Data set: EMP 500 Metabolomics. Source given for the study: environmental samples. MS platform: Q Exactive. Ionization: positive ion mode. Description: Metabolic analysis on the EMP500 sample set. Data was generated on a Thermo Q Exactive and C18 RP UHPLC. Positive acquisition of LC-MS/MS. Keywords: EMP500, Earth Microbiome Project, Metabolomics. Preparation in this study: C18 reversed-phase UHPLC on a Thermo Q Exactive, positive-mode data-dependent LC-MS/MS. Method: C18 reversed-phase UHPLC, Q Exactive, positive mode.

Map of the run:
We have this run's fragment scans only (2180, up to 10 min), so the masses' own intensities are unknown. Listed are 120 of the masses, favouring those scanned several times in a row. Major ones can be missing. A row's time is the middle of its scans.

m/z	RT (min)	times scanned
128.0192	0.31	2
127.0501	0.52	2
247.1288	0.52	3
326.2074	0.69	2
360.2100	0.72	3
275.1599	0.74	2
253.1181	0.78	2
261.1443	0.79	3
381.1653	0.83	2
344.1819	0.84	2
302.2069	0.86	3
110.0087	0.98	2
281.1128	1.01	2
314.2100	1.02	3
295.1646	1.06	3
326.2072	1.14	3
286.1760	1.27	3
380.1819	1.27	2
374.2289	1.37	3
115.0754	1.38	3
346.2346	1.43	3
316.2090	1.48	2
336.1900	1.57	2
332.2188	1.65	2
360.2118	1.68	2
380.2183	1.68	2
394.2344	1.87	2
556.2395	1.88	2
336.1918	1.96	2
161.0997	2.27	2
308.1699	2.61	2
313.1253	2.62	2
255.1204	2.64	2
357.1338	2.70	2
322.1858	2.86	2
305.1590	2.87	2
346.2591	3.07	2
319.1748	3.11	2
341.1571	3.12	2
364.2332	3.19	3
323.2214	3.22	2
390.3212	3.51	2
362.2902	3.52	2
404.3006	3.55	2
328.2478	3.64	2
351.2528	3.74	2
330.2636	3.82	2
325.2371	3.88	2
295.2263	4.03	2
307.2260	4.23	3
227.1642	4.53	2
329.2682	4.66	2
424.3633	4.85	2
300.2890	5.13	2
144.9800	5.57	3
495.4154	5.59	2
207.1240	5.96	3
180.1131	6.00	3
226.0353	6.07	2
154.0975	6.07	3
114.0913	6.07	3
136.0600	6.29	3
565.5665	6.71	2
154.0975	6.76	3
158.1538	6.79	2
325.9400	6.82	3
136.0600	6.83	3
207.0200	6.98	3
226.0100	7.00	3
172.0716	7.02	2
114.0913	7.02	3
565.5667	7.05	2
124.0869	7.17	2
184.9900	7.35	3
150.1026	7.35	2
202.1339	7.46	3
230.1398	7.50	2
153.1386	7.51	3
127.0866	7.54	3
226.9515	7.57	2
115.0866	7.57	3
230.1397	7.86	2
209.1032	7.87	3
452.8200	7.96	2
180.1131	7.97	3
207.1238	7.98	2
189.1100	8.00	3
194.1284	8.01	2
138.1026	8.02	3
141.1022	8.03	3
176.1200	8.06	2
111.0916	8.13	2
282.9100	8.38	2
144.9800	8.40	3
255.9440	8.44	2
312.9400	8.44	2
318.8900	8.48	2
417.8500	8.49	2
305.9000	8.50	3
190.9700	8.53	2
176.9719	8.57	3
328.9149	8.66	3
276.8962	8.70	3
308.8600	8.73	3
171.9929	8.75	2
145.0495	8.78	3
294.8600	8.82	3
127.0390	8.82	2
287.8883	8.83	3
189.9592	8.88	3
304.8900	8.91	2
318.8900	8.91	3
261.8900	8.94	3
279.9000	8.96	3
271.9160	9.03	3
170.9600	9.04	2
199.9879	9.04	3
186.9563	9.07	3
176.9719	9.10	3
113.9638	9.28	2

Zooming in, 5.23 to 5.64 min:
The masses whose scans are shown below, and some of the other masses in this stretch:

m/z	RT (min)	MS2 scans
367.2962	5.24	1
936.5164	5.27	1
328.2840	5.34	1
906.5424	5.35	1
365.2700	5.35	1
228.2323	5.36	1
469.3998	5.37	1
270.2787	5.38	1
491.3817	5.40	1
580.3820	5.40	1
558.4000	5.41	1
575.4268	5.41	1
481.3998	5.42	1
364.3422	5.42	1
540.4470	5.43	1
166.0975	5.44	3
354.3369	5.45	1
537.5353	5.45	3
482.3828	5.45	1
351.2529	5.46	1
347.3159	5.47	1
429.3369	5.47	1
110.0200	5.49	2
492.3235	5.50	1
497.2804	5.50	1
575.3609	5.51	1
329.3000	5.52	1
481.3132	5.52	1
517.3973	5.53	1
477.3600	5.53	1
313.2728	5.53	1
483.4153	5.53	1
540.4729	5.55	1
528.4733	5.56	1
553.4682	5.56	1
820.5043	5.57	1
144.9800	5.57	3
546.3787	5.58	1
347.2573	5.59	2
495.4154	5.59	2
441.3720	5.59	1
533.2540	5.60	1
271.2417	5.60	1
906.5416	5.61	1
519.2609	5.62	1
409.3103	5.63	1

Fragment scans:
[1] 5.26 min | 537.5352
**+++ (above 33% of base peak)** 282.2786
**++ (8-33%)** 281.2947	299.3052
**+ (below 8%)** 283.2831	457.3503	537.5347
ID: [M+H]+ of C34H68N2O2; a weak lead is N-[2-(hexadecanoylamino)ethyl]hexadecanamide, CCCCCCCCCCCCCCCC(=O)NCCNC(=O)CCCCCCCCCCCCCCC or something close to it. Estimated probability 0.68. Likely class: Fatty Acyls.
Peak formulas, by exact mass: 281.2947 C18H37N2+; 282.2786 C18H36NO+; 299.3052 C18H39N2O+; 537.5347 C34H69N2O2+ (precursor)

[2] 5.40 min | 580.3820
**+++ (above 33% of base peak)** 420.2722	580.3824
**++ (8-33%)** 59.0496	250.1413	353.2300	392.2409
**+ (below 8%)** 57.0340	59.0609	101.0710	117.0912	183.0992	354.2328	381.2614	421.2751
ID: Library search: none. No confident formula. By mass alone: 101.0710 C4H9N2O+, 59.0496 C3H7O+.

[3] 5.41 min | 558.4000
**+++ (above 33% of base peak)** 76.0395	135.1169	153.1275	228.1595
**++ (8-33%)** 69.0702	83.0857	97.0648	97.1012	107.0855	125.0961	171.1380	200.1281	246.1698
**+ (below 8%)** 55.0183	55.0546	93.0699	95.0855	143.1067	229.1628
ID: Best ion formula, uncertain: C30H56NO8+. Estimated probability 0.59.
Peak formulas, by exact mass: 55.0183 C3H3O+; 55.0546 C4H7+; 69.0702 C5H9+; 76.0395 C2H6NO2+; 83.0857 C6H11+; 93.0699 C7H9+; 95.0855 C7H11+; 97.0648 C6H9O+; 97.1012 C7H13+; 107.0855 C8H11+; 125.0961 C8H13O+; 135.1169 C10H15+; 143.1067 C8H15O2+; 153.1275 C10H17O+; 171.1380 C10H19O2+; 200.1281 C10H18NO3+; 228.1595 C12H22NO3+; 246.1698 C12H24NO4+

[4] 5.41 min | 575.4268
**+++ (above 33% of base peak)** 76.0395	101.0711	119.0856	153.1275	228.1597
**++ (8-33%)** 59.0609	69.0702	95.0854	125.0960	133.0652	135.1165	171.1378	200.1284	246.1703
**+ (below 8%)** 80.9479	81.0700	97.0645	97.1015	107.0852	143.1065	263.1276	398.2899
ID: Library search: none. Formula candidates: C30H59N2O8+, score 0.17. By mass alone: 135.1165 C10H15+, 119.0856 C9H11+, 107.0852 C8H11+, 101.0711 C4H9N2O+, 95.0854 C7H11+, 81.0700 C6H9+, 76.0395 C2H6NO2+, 69.0702 C5H9+, 59.0609 C2H7N2+.

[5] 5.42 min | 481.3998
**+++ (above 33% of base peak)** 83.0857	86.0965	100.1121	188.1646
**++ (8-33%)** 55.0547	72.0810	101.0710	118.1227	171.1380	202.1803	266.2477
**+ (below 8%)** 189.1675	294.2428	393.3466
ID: Best ion formula, uncertain: C28H53N2O4+. Estimated probability 0.73. Likely class: Carboxylic acids and derivatives.
Peak formulas, by exact mass: 55.0547 C4H7+; 72.0810 C4H10N+; 83.0857 C6H11+; 86.0965 C5H12N+; 100.1121 C6H14N+; 101.0710 C4H9N2O+; 118.1227 C6H16NO+; 171.1380 C10H19O2+; 188.1646 C10H22NO2+; 202.1803 C11H24NO2+; 266.2477 C17H32NO+; 294.2428 C18H32NO2+; 393.3466 C24H45N2O2+ (loss of C4H8O2)

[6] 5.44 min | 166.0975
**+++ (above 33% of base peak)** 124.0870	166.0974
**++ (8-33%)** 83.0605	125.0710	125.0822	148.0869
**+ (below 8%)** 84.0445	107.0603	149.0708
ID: Ion C8H12N3O+, likely [M+H]+ of C8H11N3O; structure open. Estimated probability 0.89.
Structure candidates for C8H11N3O [M+H]+, most likely first: N-(2,5-dimethylpyrimidin-4-yl)acetamide, CC(=O)Nc1nc(C)ncc1C (in silico) (0.09); CC(=O)Nc1cnc(C)nc1C (in silico) (0.04); CC(=O)Nc1nc(C)cnc1C (in silico) (0.04); other (0.83)
Peak formulas, by exact mass: 83.0605 C4H7N2+ (loss of C4H5NO); 84.0445 C4H6NO+ (loss of C4H6N2); 107.0603 C6H7N2+ (loss of C2H5NO); 124.0870 C6H10N3+ (loss of C2H2O); 125.0710 C6H9N2O+ (loss of C2H3N); 148.0869 C8H10N3+ (loss of H2O); 149.0708 C8H9N2O+ (loss of NH3); 166.0974 C8H12N3O+ (precursor)

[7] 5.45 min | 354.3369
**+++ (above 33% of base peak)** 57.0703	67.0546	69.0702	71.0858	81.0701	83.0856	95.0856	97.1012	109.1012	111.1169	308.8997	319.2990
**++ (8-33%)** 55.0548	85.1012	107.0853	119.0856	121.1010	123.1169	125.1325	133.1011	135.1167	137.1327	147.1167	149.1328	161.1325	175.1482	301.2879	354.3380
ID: The ion is C22H44NO2+. Estimated probability 1.00.
Peak formulas, by exact mass: 55.0548 C4H7+; 57.0703 C4H9+; 67.0546 C5H7+; 69.0702 C5H9+; 71.0858 C5H11+; 81.0701 C6H9+; 83.0856 C6H11+; 85.1012 C6H13+; 95.0856 C7H11+; 97.1012 C7H13+; 107.0853 C8H11+; 109.1012 C8H13+; 111.1169 C8H15+; 119.0856 C9H11+; 121.1010 C9H13+; 123.1169 C9H15+; 125.1325 C9H17+; 133.1011 C10H13+; 135.1167 C10H15+; 137.1327 C10H17+; 147.1167 C11H15+; 149.1328 C11H17+; 161.1325 C12H17+; 175.1482 C13H19+; 301.2879 C22H37+ (loss of 2 H2O + NH3); 319.2990 C22H39O+ (loss of H2O + NH3); 354.3380 C22H44NO2+ (precursor)

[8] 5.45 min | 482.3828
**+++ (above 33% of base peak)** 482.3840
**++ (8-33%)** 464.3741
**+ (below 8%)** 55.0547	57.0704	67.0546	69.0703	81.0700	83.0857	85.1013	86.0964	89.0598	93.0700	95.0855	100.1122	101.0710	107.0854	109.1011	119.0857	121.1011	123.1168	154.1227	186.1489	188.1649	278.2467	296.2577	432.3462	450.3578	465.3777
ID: The ion is C28H52NO5+. Estimated probability 0.98.
Peak formulas, by exact mass: 55.0547 C4H7+; 57.0704 C4H9+; 67.0546 C5H7+; 69.0703 C5H9+; 81.0700 C6H9+; 83.0857 C6H11+; 85.1013 C6H13+; 86.0964 C5H12N+; 93.0700 C7H9+; 95.0855 C7H11+; 100.1122 C6H14N+; 107.0854 C8H11+; 109.1011 C8H13+; 119.0857 C9H11+; 121.1011 C9H13+; 123.1168 C9H15+; 154.1227 C9H16NO+; 186.1489 C10H20NO2+; 188.1649 C10H22NO2+; 278.2467 C18H32NO+; 296.2577 C18H34NO2+; 432.3462 C27H46NO3+; 450.3578 C27H48NO4+ (loss of CH4O); 464.3741 C28H50NO4+ (loss of H2O); 482.3840 C28H52NO5+ (precursor)

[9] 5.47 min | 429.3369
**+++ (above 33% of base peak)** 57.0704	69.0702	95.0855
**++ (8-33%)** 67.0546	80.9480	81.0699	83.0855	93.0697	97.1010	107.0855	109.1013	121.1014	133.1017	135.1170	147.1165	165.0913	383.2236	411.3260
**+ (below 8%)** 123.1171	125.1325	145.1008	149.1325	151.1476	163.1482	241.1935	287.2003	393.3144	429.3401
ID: Ion C28H45O3+, likely [M+H]+ of C28H44O3; structure open. Estimated probability 0.94. Likely class: Steroids and steroid derivatives.
Structure candidates for C28H44O3 [M+H]+, most likely first: Ergosterol peroxide, CC(C)C(C)C=CC(C)C1CCC2C1(C)CCC1C23C=CC2(CC(O)CCC12C)OO3 (0.48); CC(C)C(C)C=CC(C)C1CCC2C3C4=CC5(CC(O)CCC5(C)C3CCC12C)OO4 (0.14); 3beta,5alpha-dihydroxyergosta-7,22-dien-6-one, CC(C)C(C)C=CC(C)C1CCC2C3=CC(=O)C4(O)CC(O)CCC4(C)C3CCC21C (0.10); Sarocladione, CC1=CCCC2(C)C(CCC2C(C)C=CC(C)C(C)C)C(=O)C2CC(=O)CC(CC1)O2 (0.06); CC(C)C(C)C=CC(C)C1CCC2(C)C1CCC1C3(C)CCC(O)CC34C=CC12OO4 (0.04); other (0.18)
Peak formulas, by exact mass: 57.0704 C4H9+; 67.0546 C5H7+; 69.0702 C5H9+; 81.0699 C6H9+; 83.0855 C6H11+; 93.0697 C7H9+; 95.0855 C7H11+; 97.1010 C7H13+; 107.0855 C8H11+; 109.1013 C8H13+; 121.1014 C9H13+; 123.1171 C9H15+; 125.1325 C9H17+; 133.1017 C10H13+; 135.1170 C10H15+; 145.1008 C11H13+; 147.1165 C11H15+; 149.1325 C11H17+; 151.1476 C11H19+; 163.1482 C12H19+; 165.0913 C10H13O2+; 287.2003 C19H27O2+; 393.3144 C28H41O+ (loss of 2 H2O); 411.3260 C28H43O2+ (loss of H2O); 429.3401 C28H45O3+ (precursor)

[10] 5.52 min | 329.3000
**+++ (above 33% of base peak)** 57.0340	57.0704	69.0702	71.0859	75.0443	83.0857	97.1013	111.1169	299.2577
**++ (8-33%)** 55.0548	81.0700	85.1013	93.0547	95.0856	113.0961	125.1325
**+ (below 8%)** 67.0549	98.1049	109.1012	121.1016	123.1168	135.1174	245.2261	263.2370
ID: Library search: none. No confident formula. By mass alone: 125.1325 C9H17+, 123.1168 C9H15+, 121.1016 C9H13+, 111.1169 C8H15+, 109.1012 C8H13+, 97.1013 C7H13+, 95.0856 C7H11+, 93.0547 C3H9O3+, 85.1013 C6H13+, 83.0857 C6H11+, 81.0700 C6H9+, 75.0443 C3H7O2+, 71.0859 C5H11+, 69.0702 C5H9+, 67.0549 C5H7+, 57.0704 C4H9+, 57.0340 C3H5O+, 55.0548 C4H7+.

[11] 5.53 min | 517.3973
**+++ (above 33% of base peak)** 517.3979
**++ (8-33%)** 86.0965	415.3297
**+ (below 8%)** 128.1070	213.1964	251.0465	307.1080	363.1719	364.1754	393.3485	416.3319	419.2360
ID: Best ion formula, uncertain: C29H54N2NaO4+. Estimated probability 0.50.
Peak formulas, by exact mass: 86.0965 C5H12N+; 128.1070 C7H14NO+; 213.1964 C12H25N2O+; 415.3297 C24H44N2NaO2+; 517.3979 C29H54N2NaO4+ (precursor)

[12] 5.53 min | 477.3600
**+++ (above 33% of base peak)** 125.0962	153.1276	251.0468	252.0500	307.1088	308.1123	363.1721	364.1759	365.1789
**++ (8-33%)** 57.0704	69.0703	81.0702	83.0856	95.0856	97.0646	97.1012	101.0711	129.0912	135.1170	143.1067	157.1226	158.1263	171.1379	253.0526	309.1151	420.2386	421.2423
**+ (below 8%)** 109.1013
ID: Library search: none. No confident formula. By mass alone: 157.1226 C9H17O2+, 135.1170 C10H15+, 109.1013 C8H13+, 101.0711 C4H9N2O+, 97.1012 C7H13+, 95.0856 C7H11+, 83.0856 C6H11+, 81.0702 C6H9+, 69.0703 C5H9+, 57.0704 C4H9+.

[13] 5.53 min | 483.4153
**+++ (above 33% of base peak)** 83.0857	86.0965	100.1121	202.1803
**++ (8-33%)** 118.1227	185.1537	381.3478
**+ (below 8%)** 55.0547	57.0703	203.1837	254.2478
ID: Ion C28H55N2O4+, likely [M+H]+ of C28H54N2O4; structure open. Estimated probability 0.99. Likely class: Carboxylic acids and derivatives.
Peak formulas, by exact mass: 55.0547 C4H7+; 57.0703 C4H9+; 83.0857 C6H11+; 86.0965 C5H12N+; 100.1121 C6H14N+; 118.1227 C6H16NO+; 185.1537 C11H21O2+; 202.1803 C11H24NO2+; 254.2478 C16H32NO+; 381.3478 C23H45N2O2+

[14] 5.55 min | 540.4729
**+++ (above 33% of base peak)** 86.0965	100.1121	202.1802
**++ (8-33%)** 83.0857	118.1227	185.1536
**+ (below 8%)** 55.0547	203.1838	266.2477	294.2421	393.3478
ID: Best ion formula, uncertain: C31H62N3O4+. Estimated probability 0.71.
Peak formulas, by exact mass: 55.0547 C4H7+; 83.0857 C6H11+; 86.0965 C5H12N+; 100.1121 C6H14N+; 118.1227 C6H16NO+; 185.1536 C11H21O2+; 202.1802 C11H24NO2+; 266.2477 C17H32NO+; 294.2421 C18H32NO2+; 393.3478 C24H45N2O2+

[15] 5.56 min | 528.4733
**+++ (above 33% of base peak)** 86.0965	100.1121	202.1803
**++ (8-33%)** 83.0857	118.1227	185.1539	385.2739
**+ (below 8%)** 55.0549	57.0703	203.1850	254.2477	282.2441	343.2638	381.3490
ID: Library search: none. Formula candidates: C30H62N3O4+, score 0.11. By mass alone: 118.1227 C6H16NO+, 100.1121 C6H14N+, 86.0965 C5H12N+, 83.0857 C6H11+, 57.0703 C4H9+. Often a marker: 86.0965 (leucine or isoleucine immonium); isomers are possible.

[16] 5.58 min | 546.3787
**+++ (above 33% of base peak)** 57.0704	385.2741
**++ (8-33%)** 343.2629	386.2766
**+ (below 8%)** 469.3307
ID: Ion C32H52NO6+, likely [M+NH4]+ of C32H48O6; structure open. Estimated probability 0.92. Likely class: Prenol lipids.
Peak formulas, by exact mass: 57.0704 C4H9+; 343.2629 C23H35O2+; 385.2741 C25H37O3+; 469.3307 C30H45O4+ (loss of C2H7NO2)

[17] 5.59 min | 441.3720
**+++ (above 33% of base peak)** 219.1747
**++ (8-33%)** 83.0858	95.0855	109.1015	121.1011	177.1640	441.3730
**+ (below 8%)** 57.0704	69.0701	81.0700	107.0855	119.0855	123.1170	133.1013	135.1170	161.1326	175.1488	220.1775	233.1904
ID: Ion C30H49O2+, likely [M+H]+ of C30H48O2; structure open. Estimated probability 0.96.
Peak formulas, by exact mass: 57.0704 C4H9+; 69.0701 C5H9+; 81.0700 C6H9+; 83.0858 C6H11+; 95.0855 C7H11+; 107.0855 C8H11+; 109.1015 C8H13+; 119.0855 C9H11+; 121.1011 C9H13+; 123.1170 C9H15+; 133.1013 C10H13+; 135.1170 C10H15+; 161.1326 C12H17+; 175.1488 C13H19+; 177.1640 C13H21+; 219.1747 C15H23O+; 233.1904 C16H25O+; 441.3730 C30H49O2+ (precursor)

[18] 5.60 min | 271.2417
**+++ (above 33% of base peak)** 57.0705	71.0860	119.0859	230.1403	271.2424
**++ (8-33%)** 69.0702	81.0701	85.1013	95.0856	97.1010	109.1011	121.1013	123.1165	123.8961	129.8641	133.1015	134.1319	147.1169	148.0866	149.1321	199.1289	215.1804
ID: The ion is C20H31+. Estimated probability 0.94.
Structure candidates, most likely first: Bolenol, CCC1(O)CCC2C3CC=C4CCCCC4C3CCC21C as [M+H-H2O]+ (0.37); Abietatriene, CC(C)c1ccc2c(c1)CCC1C(C)(C)CCCC21C as [M+H]+ (0.03); other (0.60)
Peak formulas, by exact mass: 57.0705 C4H9+; 69.0702 C5H9+; 71.0860 C5H11+; 81.0701 C6H9+; 85.1013 C6H13+; 95.0856 C7H11+; 97.1010 C7H13+; 109.1011 C8H13+; 119.0859 C9H11+; 121.1013 C9H13+; 123.1165 C9H15+; 133.1015 C10H13+; 147.1169 C11H15+; 149.1321 C11H17+; 215.1804 C16H23+ (loss of C4H8); 271.2424 C20H31+ (precursor)

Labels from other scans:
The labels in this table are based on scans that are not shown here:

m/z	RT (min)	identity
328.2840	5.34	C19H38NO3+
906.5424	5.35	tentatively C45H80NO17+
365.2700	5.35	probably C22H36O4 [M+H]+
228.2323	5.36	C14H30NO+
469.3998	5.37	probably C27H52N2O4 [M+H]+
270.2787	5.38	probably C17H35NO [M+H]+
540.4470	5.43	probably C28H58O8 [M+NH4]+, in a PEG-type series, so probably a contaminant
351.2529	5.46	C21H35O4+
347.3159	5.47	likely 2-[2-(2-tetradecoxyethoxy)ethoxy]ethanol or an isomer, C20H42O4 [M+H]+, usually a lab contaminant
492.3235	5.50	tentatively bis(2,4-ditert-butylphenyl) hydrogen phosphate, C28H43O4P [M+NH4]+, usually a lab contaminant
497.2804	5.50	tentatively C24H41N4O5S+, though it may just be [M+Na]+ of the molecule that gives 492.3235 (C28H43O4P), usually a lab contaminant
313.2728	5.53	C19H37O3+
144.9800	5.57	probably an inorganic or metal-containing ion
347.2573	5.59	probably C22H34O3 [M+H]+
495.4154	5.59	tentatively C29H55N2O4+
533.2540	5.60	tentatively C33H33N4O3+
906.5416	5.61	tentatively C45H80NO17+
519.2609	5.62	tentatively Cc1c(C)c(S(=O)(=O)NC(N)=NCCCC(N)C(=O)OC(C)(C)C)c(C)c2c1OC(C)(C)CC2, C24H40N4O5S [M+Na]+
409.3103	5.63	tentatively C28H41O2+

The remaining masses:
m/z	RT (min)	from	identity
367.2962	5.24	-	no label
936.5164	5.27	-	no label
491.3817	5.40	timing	probably [M+Na]+ of the molecule that gives 469.3998 (C27H52N2O4)
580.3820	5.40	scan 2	no label
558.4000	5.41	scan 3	tentatively C30H56NO8+
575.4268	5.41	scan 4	no label
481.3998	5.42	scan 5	tentatively C28H53N2O4+
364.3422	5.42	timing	probably [M+NH4]+ of the molecule that gives 347.3159 (likely 2-[2-(2-tetradecoxyethoxy)ethoxy]ethanol or an isomer), usually a lab contaminant
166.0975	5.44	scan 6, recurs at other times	probably C8H11N3O [M+H]+ (perhaps background, or a peak's tail)
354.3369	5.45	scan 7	C22H44NO2+
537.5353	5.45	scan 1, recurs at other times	tentatively N-[2-(hexadecanoylamino)ethyl]hexadecanamide or an isomer, C34H68N2O2 [M+H]+, usually a lab contaminant (perhaps background, or a peak's tail)
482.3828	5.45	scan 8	C28H52NO5+
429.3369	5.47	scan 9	probably C28H44O3 [M+H]+
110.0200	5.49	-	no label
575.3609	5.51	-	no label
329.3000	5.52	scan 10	no label
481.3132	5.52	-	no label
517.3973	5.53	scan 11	tentatively C29H54N2NaO4+
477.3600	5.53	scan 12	no label
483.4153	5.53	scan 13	probably C28H54N2O4 [M+H]+
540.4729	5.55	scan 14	tentatively C31H62N3O4+
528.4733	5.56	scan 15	no label
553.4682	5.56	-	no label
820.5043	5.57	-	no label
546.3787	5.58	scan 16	probably C32H48O6 [M+NH4]+
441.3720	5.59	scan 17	probably C30H48O2 [M+H]+
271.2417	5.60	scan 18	C20H31+

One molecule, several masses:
- At 5.37 min, 2 masses probably come from one molecule, C27H52N2O4: 469.3998 [M+H]+ and 491.3817 [M+Na]+.
- At 5.47 min, 2 masses probably come from one molecule, likely 2-[2-(2-tetradecoxyethoxy)ethoxy]ethanol or an isomer (C20H42O4), usually a lab contaminant: 347.3159 [M+H]+ and 364.3422 [M+NH4]+.